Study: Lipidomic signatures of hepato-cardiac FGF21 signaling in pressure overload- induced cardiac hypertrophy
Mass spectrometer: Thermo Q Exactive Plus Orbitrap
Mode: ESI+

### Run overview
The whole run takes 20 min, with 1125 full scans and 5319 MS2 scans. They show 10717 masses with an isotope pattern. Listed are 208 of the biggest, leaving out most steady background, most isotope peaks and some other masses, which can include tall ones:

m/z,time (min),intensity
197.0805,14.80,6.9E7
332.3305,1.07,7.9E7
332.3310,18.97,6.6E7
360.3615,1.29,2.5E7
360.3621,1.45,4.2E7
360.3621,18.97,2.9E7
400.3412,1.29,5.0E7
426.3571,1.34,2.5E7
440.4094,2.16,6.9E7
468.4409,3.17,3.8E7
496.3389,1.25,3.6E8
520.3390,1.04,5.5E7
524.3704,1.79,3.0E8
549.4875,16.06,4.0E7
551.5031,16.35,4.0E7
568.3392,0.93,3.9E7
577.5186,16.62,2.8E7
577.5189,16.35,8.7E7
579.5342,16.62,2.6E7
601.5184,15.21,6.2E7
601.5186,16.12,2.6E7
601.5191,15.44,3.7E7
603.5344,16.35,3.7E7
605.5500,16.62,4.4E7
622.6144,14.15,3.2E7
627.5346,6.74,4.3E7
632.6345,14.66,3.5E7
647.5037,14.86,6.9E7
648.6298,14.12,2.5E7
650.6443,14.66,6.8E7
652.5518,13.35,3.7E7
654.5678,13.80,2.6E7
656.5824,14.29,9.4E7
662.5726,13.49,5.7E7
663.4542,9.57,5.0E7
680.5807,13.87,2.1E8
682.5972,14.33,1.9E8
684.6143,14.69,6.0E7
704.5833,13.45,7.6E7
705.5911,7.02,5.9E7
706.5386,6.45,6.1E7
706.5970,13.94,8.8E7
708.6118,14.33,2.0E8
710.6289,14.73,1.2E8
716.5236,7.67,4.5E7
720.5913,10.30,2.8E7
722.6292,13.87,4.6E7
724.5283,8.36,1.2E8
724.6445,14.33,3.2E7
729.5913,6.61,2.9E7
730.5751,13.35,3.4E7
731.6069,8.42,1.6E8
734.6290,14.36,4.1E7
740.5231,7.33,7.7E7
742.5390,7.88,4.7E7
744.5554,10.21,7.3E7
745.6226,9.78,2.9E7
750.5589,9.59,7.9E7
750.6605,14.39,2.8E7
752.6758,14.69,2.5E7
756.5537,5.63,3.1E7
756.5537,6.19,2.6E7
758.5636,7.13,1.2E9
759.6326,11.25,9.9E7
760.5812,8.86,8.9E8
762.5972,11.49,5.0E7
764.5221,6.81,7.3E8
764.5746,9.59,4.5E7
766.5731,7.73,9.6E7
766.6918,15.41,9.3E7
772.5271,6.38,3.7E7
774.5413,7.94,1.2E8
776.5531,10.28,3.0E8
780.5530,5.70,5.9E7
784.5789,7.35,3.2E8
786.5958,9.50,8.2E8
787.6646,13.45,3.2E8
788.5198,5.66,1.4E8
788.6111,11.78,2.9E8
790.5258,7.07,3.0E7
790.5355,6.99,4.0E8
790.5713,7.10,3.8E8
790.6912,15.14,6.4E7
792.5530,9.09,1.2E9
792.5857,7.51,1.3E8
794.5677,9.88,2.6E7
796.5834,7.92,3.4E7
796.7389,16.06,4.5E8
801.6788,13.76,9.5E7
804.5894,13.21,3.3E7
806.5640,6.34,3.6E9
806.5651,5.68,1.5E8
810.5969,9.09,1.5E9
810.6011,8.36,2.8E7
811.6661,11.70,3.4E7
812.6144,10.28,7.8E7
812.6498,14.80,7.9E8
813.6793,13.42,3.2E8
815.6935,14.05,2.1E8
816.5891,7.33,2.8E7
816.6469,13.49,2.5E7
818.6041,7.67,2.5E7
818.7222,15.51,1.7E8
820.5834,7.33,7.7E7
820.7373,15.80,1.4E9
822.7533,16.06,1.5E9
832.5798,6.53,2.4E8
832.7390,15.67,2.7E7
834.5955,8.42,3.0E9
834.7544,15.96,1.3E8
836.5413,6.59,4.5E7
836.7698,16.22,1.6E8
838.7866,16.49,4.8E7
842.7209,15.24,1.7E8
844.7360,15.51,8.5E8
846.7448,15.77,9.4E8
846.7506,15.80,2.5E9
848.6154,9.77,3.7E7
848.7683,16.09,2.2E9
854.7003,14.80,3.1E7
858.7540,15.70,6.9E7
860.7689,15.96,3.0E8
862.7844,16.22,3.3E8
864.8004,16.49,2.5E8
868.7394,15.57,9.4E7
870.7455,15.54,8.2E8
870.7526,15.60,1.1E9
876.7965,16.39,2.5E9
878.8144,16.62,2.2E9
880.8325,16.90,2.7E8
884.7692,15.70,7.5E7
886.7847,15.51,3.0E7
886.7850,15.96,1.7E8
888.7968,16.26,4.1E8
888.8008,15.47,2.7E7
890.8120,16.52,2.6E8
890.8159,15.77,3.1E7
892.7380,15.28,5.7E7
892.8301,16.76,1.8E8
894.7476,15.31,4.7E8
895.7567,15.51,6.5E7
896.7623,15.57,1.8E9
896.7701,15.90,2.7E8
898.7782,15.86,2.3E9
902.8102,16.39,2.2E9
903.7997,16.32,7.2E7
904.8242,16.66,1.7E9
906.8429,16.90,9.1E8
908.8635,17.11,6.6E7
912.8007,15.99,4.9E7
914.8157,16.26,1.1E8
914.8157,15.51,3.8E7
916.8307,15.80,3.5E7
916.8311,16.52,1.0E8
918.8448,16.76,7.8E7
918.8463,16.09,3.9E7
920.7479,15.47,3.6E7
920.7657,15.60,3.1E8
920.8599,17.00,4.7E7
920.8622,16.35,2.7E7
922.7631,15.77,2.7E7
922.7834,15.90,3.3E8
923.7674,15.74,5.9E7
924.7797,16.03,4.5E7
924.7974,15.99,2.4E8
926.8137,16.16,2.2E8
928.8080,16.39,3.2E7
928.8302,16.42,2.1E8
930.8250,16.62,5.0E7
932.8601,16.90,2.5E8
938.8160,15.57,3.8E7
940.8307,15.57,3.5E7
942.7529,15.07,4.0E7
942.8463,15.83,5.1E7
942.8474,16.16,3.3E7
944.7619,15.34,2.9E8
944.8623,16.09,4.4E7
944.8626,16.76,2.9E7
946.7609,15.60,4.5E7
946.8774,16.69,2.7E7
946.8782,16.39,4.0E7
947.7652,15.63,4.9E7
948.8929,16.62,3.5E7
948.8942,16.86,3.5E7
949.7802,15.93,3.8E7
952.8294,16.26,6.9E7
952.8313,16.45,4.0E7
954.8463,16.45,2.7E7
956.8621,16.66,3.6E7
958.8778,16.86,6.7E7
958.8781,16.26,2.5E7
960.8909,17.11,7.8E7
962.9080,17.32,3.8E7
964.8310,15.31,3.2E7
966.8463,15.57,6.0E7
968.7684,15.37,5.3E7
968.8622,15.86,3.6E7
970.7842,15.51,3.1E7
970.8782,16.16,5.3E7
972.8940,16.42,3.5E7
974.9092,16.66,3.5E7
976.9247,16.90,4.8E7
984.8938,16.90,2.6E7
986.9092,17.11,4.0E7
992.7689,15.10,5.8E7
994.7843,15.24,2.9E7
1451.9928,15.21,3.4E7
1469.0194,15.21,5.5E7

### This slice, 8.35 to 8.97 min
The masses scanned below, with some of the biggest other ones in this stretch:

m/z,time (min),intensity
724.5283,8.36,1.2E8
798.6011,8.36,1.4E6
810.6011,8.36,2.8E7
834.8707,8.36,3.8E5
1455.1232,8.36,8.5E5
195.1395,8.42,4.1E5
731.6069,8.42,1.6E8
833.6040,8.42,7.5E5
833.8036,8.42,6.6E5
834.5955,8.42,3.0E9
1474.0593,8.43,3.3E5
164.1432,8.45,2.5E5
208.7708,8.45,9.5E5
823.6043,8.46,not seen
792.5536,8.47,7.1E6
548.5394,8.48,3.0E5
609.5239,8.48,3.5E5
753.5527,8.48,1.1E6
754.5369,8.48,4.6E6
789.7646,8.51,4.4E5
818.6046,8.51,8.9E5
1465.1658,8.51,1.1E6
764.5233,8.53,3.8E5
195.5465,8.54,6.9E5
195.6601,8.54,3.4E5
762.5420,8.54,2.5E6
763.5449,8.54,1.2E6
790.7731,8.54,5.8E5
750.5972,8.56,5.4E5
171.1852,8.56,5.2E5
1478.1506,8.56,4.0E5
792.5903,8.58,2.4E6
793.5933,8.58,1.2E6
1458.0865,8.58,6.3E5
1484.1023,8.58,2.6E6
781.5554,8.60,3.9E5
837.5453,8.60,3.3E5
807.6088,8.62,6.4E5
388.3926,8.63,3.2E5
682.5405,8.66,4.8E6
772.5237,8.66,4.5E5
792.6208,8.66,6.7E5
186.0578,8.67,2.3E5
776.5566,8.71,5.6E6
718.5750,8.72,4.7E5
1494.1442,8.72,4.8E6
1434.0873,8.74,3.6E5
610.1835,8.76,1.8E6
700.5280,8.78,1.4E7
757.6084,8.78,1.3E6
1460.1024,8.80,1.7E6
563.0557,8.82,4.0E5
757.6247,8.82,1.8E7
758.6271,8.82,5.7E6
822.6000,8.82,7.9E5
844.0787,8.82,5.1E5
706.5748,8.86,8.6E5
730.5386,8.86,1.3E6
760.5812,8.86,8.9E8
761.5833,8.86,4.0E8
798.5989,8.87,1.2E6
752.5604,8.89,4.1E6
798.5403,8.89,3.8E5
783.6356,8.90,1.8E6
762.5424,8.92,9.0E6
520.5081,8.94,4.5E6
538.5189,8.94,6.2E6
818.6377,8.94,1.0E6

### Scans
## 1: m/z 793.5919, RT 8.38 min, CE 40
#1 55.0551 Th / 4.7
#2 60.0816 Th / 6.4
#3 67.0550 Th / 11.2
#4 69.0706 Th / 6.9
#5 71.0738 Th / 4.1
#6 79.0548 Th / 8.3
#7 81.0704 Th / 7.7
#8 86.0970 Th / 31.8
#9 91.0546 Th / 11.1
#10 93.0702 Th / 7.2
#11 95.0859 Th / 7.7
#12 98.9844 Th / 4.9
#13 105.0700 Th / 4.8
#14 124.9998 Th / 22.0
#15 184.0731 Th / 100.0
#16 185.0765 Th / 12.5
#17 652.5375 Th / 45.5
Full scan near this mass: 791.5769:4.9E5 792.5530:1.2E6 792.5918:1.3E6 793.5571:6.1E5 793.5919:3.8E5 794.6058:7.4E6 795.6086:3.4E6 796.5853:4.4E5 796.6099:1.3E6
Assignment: Probably PC O-38:6, C46H82NO7P, as [M+H]+. What was isolated is the M+1 isotope of that ion. Confidence 0.84. The spectrum may be mixed.

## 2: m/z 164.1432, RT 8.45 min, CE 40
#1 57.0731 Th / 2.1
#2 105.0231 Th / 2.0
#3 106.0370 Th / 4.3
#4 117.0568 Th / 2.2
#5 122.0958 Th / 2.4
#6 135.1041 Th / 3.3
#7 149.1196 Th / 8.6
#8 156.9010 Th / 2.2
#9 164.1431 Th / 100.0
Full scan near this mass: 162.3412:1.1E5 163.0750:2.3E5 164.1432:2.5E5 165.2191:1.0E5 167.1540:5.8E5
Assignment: Composition C11H18N+; not identified further. A better scan would help confirm this.

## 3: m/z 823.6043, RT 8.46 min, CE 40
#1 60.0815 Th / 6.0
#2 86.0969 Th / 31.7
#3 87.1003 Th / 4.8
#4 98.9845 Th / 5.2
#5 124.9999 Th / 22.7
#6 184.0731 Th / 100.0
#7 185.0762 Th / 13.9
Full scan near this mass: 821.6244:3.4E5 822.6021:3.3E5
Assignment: Best ion formula, uncertain: C47H85NO8P+.

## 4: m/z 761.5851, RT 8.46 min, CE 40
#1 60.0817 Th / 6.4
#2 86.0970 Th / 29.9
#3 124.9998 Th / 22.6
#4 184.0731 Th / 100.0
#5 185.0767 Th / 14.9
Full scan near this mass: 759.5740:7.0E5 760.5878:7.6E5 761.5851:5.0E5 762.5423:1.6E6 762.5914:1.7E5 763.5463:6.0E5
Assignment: By mass alone: 86.0970 C5H12N+, 60.0817 C3H10N+.

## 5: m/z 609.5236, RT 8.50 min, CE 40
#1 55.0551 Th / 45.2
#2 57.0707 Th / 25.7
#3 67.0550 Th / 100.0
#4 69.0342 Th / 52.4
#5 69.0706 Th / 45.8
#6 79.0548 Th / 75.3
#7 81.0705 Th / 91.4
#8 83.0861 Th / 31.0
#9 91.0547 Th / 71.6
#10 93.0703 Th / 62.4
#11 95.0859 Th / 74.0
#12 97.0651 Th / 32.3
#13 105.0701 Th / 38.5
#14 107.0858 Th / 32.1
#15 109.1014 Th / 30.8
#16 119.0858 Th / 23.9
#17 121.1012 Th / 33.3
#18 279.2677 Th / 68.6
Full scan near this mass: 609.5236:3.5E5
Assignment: Ranked ion formulas (unconfirmed): C41H69O3+ 0.61. The first would be C41H68O3 as [M+H]+. Assuming C41H69O3+: assigned ions: 279.2677 C19H35O+, 121.1012 C9H13+, 119.0858 C9H11+, 109.1014 C8H13+, 107.0858 C8H11+, 105.0701 C8H9+, 97.0651 C6H9O+, 95.0859 C7H11+, 93.0703 C7H9+, 91.0547 C7H7+, 83.0861 C6H11+, 81.0705 C6H9+, 79.0548 C6H7+, 69.0706 C5H9+, 69.0342 C4H5O+, 67.0550 C5H7+, 57.0707 C4H9+, 55.0551 C4H7+.

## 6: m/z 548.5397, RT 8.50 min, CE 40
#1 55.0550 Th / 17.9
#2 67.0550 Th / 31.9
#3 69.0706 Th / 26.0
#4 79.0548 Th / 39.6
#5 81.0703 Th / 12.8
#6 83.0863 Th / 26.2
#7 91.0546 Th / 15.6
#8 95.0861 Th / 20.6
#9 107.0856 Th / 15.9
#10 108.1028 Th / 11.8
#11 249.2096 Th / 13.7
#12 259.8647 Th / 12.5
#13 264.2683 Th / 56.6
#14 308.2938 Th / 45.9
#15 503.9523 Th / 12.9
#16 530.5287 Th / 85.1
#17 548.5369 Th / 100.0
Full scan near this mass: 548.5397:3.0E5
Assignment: Cer 18:1;O2/18:0, C36H71NO3, [M+H-H2O]+; ceramide by its class-specific fragments.
Peak assignments:
  548.5369 = C36H70NO2+ (precursor)
  530.5287 = C36H68NO+ (loss of H2O)
  264.2683 = C18H34N+
  249.2096 = C16H27NO+•
  107.0856 = C8H11+
  95.0861 = C7H11+
  91.0546 = C7H7+
  83.0863 = C6H11+
  81.0703 = C6H9+
  79.0548 = C6H7+
  69.0706 = C5H9+
  67.0550 = C5H7+
  55.0550 = C4H7+

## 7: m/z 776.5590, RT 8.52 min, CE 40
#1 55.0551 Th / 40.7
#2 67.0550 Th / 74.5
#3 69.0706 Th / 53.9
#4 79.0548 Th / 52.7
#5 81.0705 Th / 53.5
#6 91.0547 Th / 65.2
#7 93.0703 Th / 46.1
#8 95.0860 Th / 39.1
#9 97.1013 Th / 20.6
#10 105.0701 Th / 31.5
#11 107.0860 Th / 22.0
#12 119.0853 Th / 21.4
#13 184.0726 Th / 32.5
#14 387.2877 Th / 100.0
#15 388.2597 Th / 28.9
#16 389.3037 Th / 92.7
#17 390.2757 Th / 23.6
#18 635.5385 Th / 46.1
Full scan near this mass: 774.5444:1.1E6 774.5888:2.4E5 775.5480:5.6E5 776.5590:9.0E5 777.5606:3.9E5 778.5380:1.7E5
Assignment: Best ion formula, uncertain: C45H79NO7P+. Confidence 0.75.
Peak assignments:
  390.2757 = C20H41NO4P+
  388.2597 = C24H36O4+•
  119.0853 = C9H11+
  107.0860 = C8H11+
  105.0701 = C8H9+
  97.1013 = C7H13+
  95.0860 = C7H11+
  93.0703 = C7H9+
  91.0547 = C7H7+
  81.0705 = C6H9+
  79.0548 = C6H7+
  69.0706 = C5H9+
  67.0550 = C5H7+
  55.0551 = C4H7+

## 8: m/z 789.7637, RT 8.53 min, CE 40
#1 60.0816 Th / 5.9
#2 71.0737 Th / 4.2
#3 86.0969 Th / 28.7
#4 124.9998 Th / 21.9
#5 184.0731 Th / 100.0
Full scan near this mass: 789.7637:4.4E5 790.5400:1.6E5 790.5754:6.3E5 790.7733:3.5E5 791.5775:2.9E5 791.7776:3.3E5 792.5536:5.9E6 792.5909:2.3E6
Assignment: By mass alone: 86.0969 C5H12N+, 60.0816 C3H10N+.

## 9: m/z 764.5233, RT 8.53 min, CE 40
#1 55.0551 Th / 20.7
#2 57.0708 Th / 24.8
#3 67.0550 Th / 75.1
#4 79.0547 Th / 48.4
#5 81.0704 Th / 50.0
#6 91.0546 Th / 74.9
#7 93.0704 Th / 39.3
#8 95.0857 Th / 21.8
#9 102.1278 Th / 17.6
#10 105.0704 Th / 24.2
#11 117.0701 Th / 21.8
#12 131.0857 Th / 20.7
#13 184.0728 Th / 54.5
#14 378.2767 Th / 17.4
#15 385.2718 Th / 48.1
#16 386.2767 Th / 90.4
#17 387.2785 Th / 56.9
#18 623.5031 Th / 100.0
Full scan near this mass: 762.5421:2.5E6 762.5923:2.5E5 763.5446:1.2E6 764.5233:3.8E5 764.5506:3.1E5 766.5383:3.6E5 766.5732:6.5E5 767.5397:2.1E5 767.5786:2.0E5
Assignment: Composition C43H75NO8P+; not identified further. Confidence 0.98. Class: Glycerophospholipids.
Peak assignments:
  387.2785 = C24H37NO3+•
  385.2718 = C18H42O6P+
  378.2767 = C19H41NO4P+
  184.0728 = C5H15NO4P+
  131.0857 = C10H11+
  117.0701 = C9H9+
  105.0704 = C8H9+
  102.1278 = C6H16N+
  95.0857 = C7H11+
  93.0704 = C7H9+
  91.0546 = C7H7+
  81.0704 = C6H9+
  79.0547 = C6H7+
  67.0550 = C5H7+
  57.0708 = C4H9+
  55.0551 = C4H7+

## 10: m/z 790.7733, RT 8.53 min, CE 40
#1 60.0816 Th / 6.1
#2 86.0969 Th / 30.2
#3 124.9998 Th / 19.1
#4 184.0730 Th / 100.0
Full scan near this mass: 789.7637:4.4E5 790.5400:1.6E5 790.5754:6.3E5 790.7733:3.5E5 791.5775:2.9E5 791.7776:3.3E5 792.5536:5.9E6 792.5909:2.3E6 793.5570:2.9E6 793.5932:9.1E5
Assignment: By mass alone: 86.0969 C5H12N+, 60.0816 C3H10N+. The spectrum may be mixed.

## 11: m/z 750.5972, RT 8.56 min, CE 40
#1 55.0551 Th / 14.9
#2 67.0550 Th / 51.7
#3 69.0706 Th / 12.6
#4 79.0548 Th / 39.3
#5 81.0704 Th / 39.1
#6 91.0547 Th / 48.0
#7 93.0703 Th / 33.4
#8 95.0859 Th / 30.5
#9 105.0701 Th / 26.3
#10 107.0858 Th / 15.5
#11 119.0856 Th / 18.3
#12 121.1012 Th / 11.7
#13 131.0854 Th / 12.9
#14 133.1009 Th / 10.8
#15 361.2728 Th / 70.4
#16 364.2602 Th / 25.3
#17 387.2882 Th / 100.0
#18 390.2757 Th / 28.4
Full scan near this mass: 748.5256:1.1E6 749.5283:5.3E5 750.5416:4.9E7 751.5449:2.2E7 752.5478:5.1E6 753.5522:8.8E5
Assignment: By mass alone: 133.1009 C10H13+, 131.0854 C10H11+, 121.1012 C9H13+, 119.0856 C9H11+, 107.0858 C8H11+, 105.0701 C8H9+, 95.0859 C7H11+, 93.0703 C7H9+, 91.0547 C7H7+, 81.0704 C6H9+, 79.0548 C6H7+, 69.0706 C5H9+, 67.0550 C5H7+, 55.0551 C4H7+. Commonly read as 91.0547 (benzyl or tropylium), though other structures fit. Ranked ion formulas (unconfirmed): C41H85NO8P+ 0.47. The spectrum may be mixed.

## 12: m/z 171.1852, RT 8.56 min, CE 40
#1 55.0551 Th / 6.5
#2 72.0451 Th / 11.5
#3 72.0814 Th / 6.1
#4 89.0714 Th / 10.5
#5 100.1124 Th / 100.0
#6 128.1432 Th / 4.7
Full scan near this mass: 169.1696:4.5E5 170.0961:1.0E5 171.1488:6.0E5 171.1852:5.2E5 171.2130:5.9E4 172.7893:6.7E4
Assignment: Ion C10H23N2+, likely [M+H]+ of C10H22N2; structure open. Confidence 0.89. The spectrum may be mixed.
Peak assignments:
  128.1432 = C8H18N+ (loss of C2H5N)
  100.1124 = C6H14N+ (loss of C4H9N)
  72.0814 = C4H10N+ (loss of C6H13N)
  55.0551 = C4H7+

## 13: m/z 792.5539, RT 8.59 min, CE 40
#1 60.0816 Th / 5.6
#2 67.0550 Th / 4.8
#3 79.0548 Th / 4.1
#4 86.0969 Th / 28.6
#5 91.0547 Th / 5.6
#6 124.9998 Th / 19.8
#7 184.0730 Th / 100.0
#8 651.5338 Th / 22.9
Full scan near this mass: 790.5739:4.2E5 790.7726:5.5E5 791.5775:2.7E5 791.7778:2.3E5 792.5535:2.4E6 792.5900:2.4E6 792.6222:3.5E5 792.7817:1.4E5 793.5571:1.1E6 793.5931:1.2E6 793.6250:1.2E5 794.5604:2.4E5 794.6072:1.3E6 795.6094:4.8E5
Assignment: Best ion formula, uncertain: C45H79NO8P+. Confidence 0.85. Class: Glycerophospholipids. The spectrum may be mixed.
Peak assignments:
  184.0730 = C5H15NO4P+
  124.9998 = C2H6O4P+
  91.0547 = C7H7+
  86.0969 = C5H12N+
  79.0548 = C6H7+
  67.0550 = C5H7+
  60.0816 = C3H10N+

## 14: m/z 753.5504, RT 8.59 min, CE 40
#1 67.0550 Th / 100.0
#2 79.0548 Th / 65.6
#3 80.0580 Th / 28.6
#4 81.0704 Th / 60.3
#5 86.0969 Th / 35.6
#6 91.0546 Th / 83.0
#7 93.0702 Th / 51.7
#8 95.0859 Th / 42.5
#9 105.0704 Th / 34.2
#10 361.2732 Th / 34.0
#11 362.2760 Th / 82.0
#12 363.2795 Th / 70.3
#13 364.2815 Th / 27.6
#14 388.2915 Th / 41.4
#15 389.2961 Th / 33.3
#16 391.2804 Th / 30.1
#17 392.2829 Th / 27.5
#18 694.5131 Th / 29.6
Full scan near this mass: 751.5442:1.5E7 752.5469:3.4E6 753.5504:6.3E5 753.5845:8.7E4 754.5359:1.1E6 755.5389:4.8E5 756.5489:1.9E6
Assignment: By mass alone: 105.0704 C8H9+, 95.0859 C7H11+, 93.0702 C7H9+, 91.0546 C7H7+, 86.0969 C5H12N+, 81.0704 C6H9+, 79.0548 C6H7+, 67.0550 C5H7+. Commonly read as 91.0546 (benzyl or tropylium), though other structures fit.

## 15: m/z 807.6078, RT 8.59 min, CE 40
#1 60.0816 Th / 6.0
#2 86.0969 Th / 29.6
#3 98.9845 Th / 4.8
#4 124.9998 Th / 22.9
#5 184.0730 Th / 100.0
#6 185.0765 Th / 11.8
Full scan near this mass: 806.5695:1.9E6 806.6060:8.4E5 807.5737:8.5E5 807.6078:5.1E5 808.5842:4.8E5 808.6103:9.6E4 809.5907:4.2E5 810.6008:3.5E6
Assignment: Best ion formula, uncertain: C47H85NO7P+. The spectrum may be mixed.

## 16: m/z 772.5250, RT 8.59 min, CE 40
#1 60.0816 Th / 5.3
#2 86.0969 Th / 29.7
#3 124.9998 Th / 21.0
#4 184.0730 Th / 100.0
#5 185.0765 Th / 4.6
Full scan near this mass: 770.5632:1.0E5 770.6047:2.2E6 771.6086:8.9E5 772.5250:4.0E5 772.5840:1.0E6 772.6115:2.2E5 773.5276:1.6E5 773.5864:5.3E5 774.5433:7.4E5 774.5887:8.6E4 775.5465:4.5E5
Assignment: By mass alone: 86.0969 C5H12N+, 60.0816 C3H10N+. The spectrum may be mixed.

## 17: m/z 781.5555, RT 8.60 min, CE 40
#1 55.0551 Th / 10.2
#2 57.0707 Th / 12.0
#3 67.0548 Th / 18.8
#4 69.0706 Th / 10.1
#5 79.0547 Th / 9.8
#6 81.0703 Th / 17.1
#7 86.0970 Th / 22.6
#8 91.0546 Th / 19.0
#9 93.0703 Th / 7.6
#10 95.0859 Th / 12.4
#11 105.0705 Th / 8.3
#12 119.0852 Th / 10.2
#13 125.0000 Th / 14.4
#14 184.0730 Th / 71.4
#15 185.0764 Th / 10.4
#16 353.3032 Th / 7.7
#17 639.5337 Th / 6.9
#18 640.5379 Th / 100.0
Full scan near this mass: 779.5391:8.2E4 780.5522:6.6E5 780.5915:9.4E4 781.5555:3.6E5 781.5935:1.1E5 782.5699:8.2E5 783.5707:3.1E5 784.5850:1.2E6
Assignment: Composition C44H79NO8P+; not identified further. Confidence 0.91. Class: Glycerophospholipids. What was isolated is the M+1 isotope of that ion.

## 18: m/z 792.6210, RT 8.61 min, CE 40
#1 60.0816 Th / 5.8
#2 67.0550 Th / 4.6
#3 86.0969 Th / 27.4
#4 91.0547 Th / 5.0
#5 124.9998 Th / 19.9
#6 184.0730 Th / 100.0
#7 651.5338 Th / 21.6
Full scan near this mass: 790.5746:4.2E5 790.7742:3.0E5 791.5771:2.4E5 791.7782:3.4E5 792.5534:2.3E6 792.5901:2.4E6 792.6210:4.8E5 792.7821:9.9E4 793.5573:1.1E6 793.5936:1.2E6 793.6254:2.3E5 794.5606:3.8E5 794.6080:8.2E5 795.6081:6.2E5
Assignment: By mass alone: 91.0547 C7H7+, 86.0969 C5H12N+, 60.0816 C3H10N+. The spectrum may be mixed.

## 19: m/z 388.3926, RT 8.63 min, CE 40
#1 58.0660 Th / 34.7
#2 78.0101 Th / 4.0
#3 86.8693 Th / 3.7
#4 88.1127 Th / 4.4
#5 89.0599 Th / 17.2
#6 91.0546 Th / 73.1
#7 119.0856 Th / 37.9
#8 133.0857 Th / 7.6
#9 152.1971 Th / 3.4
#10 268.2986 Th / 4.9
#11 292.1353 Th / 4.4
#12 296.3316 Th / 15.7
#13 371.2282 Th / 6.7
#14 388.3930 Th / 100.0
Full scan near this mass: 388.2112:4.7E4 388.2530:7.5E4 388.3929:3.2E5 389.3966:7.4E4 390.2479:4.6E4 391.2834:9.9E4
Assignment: Likely N-Benzyldimethylstearyl ammonium, CCCCCCCCCCCCCCCCCC[N+](C)(C)Cc1ccccc1 or a close isomer (C27H50N, [M]+). Confidence 0.79. Class: Benzene and substituted derivatives.
Peak assignments:
  388.3930 = C27H50N+ (precursor)
  296.3316 = C20H42N+ (loss of C7H8)
  119.0856 = C9H11+
  91.0546 = C7H7+
  88.1127 = C5H14N+
  58.0660 = C3H8N+

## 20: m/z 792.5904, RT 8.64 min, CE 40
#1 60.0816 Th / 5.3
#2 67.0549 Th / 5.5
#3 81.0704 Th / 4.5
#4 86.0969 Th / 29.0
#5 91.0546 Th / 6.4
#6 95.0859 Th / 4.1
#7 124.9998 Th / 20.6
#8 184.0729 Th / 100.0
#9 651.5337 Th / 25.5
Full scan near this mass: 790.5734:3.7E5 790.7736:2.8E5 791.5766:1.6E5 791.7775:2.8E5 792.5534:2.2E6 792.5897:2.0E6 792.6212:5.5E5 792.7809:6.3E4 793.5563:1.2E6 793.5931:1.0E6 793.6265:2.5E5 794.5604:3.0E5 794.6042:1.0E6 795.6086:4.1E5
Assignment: Probably PC O-38:6, C46H82NO7P, as [M+H]+. Confidence 0.90. The spectrum may be mixed.
Peak assignments:
  184.0729 = C5H15NO4P+
  124.9998 = C2H6O4P+
  95.0859 = C7H11+
  91.0546 = C7H7+
  86.0969 = C5H12N+
  81.0704 = C6H9+
  67.0549 = C5H7+
  60.0816 = C3H10N+

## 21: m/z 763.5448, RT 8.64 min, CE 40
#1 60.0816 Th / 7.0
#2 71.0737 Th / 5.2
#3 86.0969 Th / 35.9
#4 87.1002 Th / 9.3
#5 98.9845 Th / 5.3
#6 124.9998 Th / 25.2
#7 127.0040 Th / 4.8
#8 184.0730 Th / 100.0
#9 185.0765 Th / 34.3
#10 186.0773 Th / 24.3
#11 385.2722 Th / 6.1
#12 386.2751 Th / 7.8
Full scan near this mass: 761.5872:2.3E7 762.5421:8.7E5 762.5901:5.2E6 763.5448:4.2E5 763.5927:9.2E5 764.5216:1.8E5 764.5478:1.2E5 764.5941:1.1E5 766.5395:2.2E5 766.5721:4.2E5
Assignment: By mass alone: 86.0969 C5H12N+, 60.0816 C3H10N+. The spectrum may be mixed.

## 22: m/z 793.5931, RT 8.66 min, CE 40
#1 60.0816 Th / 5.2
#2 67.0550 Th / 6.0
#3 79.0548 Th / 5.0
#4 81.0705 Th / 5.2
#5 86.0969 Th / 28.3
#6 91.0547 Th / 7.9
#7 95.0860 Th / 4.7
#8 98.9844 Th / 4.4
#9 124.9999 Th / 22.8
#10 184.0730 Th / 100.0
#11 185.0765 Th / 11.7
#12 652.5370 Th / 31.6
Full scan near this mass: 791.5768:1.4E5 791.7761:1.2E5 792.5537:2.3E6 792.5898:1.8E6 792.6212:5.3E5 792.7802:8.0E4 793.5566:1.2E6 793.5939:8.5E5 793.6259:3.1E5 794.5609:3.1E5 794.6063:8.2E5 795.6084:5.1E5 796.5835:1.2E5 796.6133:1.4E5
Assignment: Probably PC O-38:6, C46H82NO7P, as [M+H]+. What was isolated is the M+1 isotope of that ion. Confidence 0.84. The spectrum may be mixed.

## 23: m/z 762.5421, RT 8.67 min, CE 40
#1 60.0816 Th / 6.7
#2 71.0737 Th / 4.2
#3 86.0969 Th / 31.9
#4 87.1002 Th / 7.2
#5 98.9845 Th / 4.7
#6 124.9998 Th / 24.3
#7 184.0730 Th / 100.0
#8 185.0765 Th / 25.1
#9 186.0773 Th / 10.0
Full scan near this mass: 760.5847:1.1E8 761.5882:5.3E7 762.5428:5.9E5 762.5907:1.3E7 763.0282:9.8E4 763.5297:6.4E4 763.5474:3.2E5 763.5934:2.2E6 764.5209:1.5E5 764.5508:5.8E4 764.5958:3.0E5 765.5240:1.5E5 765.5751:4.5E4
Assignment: A weak lead: PC O-36:7, C44H76NO7P, [M+H]+. Confidence 0.62. The spectrum may be mixed.
Peak assignments:
  184.0730 = C5H15NO4P+
  124.9998 = C2H6O4P+
  98.9845 = H4O4P+
  86.0969 = C5H12N+
  60.0816 = C3H10N+

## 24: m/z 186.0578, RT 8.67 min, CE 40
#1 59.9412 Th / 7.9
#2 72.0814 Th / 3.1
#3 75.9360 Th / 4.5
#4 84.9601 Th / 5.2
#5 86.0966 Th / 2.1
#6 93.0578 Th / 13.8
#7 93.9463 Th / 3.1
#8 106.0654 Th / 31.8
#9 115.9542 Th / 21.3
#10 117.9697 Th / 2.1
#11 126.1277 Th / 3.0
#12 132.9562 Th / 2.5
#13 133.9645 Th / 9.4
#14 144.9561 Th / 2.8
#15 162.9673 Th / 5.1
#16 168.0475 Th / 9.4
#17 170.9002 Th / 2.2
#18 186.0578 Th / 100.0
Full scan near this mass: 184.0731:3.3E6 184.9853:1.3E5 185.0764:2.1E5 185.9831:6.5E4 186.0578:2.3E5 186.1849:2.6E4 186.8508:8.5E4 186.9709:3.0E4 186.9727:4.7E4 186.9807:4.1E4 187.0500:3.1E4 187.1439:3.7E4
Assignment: Best ion formula, uncertain: C8H12NO2S+. This spectrum alone may not be enough to confirm it. Confidence 0.54.
Peak assignments:
  186.0578 = C8H12NO2S+ (precursor)
  168.0475 = C8H10NOS+ (loss of H2O)
  106.0654 = C7H8N+ (loss of CH4O2S)
  93.0578 = C6H7N+•
  86.0966 = C5H12N+ (loss of C3O2S)
  72.0814 = C4H10N+

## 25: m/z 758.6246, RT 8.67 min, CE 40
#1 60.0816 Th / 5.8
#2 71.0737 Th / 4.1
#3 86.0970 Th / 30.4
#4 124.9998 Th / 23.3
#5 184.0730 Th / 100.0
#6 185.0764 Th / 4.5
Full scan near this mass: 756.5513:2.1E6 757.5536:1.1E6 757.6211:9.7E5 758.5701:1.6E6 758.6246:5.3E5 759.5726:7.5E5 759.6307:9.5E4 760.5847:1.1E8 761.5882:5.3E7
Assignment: Lipid SM 38:2;O2 (C43H85N2O6P, [M+H]+); chains and positions are not fixed. What was isolated is the M+1 isotope of that ion. Confidence 0.92. The spectrum may be mixed.

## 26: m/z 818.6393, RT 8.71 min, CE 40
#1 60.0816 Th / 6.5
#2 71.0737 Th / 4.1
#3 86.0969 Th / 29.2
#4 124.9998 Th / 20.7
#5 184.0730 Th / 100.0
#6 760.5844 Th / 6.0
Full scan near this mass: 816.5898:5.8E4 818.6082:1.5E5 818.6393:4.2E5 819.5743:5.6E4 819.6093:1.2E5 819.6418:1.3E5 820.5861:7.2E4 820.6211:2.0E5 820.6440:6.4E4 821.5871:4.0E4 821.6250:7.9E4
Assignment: By mass alone: 86.0969 C5H12N+, 60.0816 C3H10N+.

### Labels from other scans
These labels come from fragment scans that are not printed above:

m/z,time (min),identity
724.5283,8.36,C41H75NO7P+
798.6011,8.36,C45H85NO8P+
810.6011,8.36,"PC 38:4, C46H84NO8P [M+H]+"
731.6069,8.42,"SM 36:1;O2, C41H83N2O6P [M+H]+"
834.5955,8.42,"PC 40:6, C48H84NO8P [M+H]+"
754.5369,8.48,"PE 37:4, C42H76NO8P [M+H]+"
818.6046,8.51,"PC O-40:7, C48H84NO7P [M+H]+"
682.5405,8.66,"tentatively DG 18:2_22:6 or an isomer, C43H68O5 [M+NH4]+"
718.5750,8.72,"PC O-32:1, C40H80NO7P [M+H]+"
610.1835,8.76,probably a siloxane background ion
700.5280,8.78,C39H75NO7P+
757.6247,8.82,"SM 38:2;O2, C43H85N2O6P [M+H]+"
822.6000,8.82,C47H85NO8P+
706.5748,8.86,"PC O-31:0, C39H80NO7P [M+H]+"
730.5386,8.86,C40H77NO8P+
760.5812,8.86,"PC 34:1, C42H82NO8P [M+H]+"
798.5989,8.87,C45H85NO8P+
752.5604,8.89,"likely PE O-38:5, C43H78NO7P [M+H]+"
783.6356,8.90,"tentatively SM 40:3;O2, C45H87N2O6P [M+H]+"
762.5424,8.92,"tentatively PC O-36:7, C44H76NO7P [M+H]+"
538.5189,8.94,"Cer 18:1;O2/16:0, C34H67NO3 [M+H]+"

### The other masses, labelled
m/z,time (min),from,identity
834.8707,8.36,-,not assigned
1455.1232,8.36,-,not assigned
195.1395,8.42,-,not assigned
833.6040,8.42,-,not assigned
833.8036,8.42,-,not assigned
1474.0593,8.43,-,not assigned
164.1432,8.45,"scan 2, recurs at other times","probably C11H18N+ (perhaps background, or a peak's tail)"
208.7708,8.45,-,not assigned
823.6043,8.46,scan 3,"perhaps an isotope peak of C47H85NO8P+ (not in the survey scan, so doubtful)"
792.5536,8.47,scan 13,tentatively C45H79NO8P+ (the spectrum may be mixed)
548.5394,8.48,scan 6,"Cer 18:1;O2/18:0, C36H71NO3 [M+H-H2O]+"
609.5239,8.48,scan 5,not assigned
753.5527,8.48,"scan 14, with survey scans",probably an isotope peak of 750.5420
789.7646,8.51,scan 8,not assigned
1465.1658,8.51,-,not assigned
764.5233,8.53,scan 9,C43H75NO8P+
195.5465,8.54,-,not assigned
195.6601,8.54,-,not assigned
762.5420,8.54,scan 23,"tentatively PC O-36:7, C44H76NO7P [M+H]+ (the spectrum may be mixed)"
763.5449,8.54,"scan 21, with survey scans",probably an isotope peak of 762.5420
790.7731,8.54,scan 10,not assigned
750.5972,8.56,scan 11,not assigned
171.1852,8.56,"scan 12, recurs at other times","probably C10H22N2 [M+H]+ (the spectrum may be mixed) (perhaps background, or a peak's tail)"
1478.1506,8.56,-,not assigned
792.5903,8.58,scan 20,"likely PC O-38:6, C46H82NO7P [M+H]+ (the spectrum may be mixed)"
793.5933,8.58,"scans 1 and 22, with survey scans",probably an isotope peak of 792.5903
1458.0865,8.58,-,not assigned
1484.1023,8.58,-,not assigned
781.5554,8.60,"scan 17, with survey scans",probably an isotope peak of 780.5519
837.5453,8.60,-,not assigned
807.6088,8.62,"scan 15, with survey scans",probably an isotope peak of 806.6057
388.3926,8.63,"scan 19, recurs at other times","likely N-Benzyldimethylstearyl ammonium or an isomer, C27H50N [M]+, usually a lab contaminant (perhaps background, or a peak's tail)"
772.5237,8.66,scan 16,not assigned
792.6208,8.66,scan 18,not assigned
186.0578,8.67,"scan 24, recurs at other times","tentatively C8H12NO2S+ (perhaps background, or a peak's tail)"
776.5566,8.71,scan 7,tentatively C45H79NO7P+
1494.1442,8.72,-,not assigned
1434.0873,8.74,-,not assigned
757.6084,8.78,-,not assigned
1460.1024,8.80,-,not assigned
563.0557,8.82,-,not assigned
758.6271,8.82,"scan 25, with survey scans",probably an isotope peak of 757.6247
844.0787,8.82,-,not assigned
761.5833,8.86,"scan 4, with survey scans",probably an isotope peak of 760.5812
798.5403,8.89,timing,probably [M+K]+ of the molecule that gives 760.5812 (PC 34:1)
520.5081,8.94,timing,probably [M+H-H2O]+ of the molecule that gives 538.5189 (Cer 18:1;O2/16:0)
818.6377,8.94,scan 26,not assigned

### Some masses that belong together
- At 8.86 min, 2 masses probably come from one molecule, PC 34:1 (C42H82NO8P): 760.5812 [M+H]+ and 798.5403 [M+K]+.
- At 8.94 min, 2 masses probably come from one molecule, Cer 18:1;O2/16:0 (C34H67NO3): 538.5189 [M+H]+ and 520.5081 [M+H-H2O]+.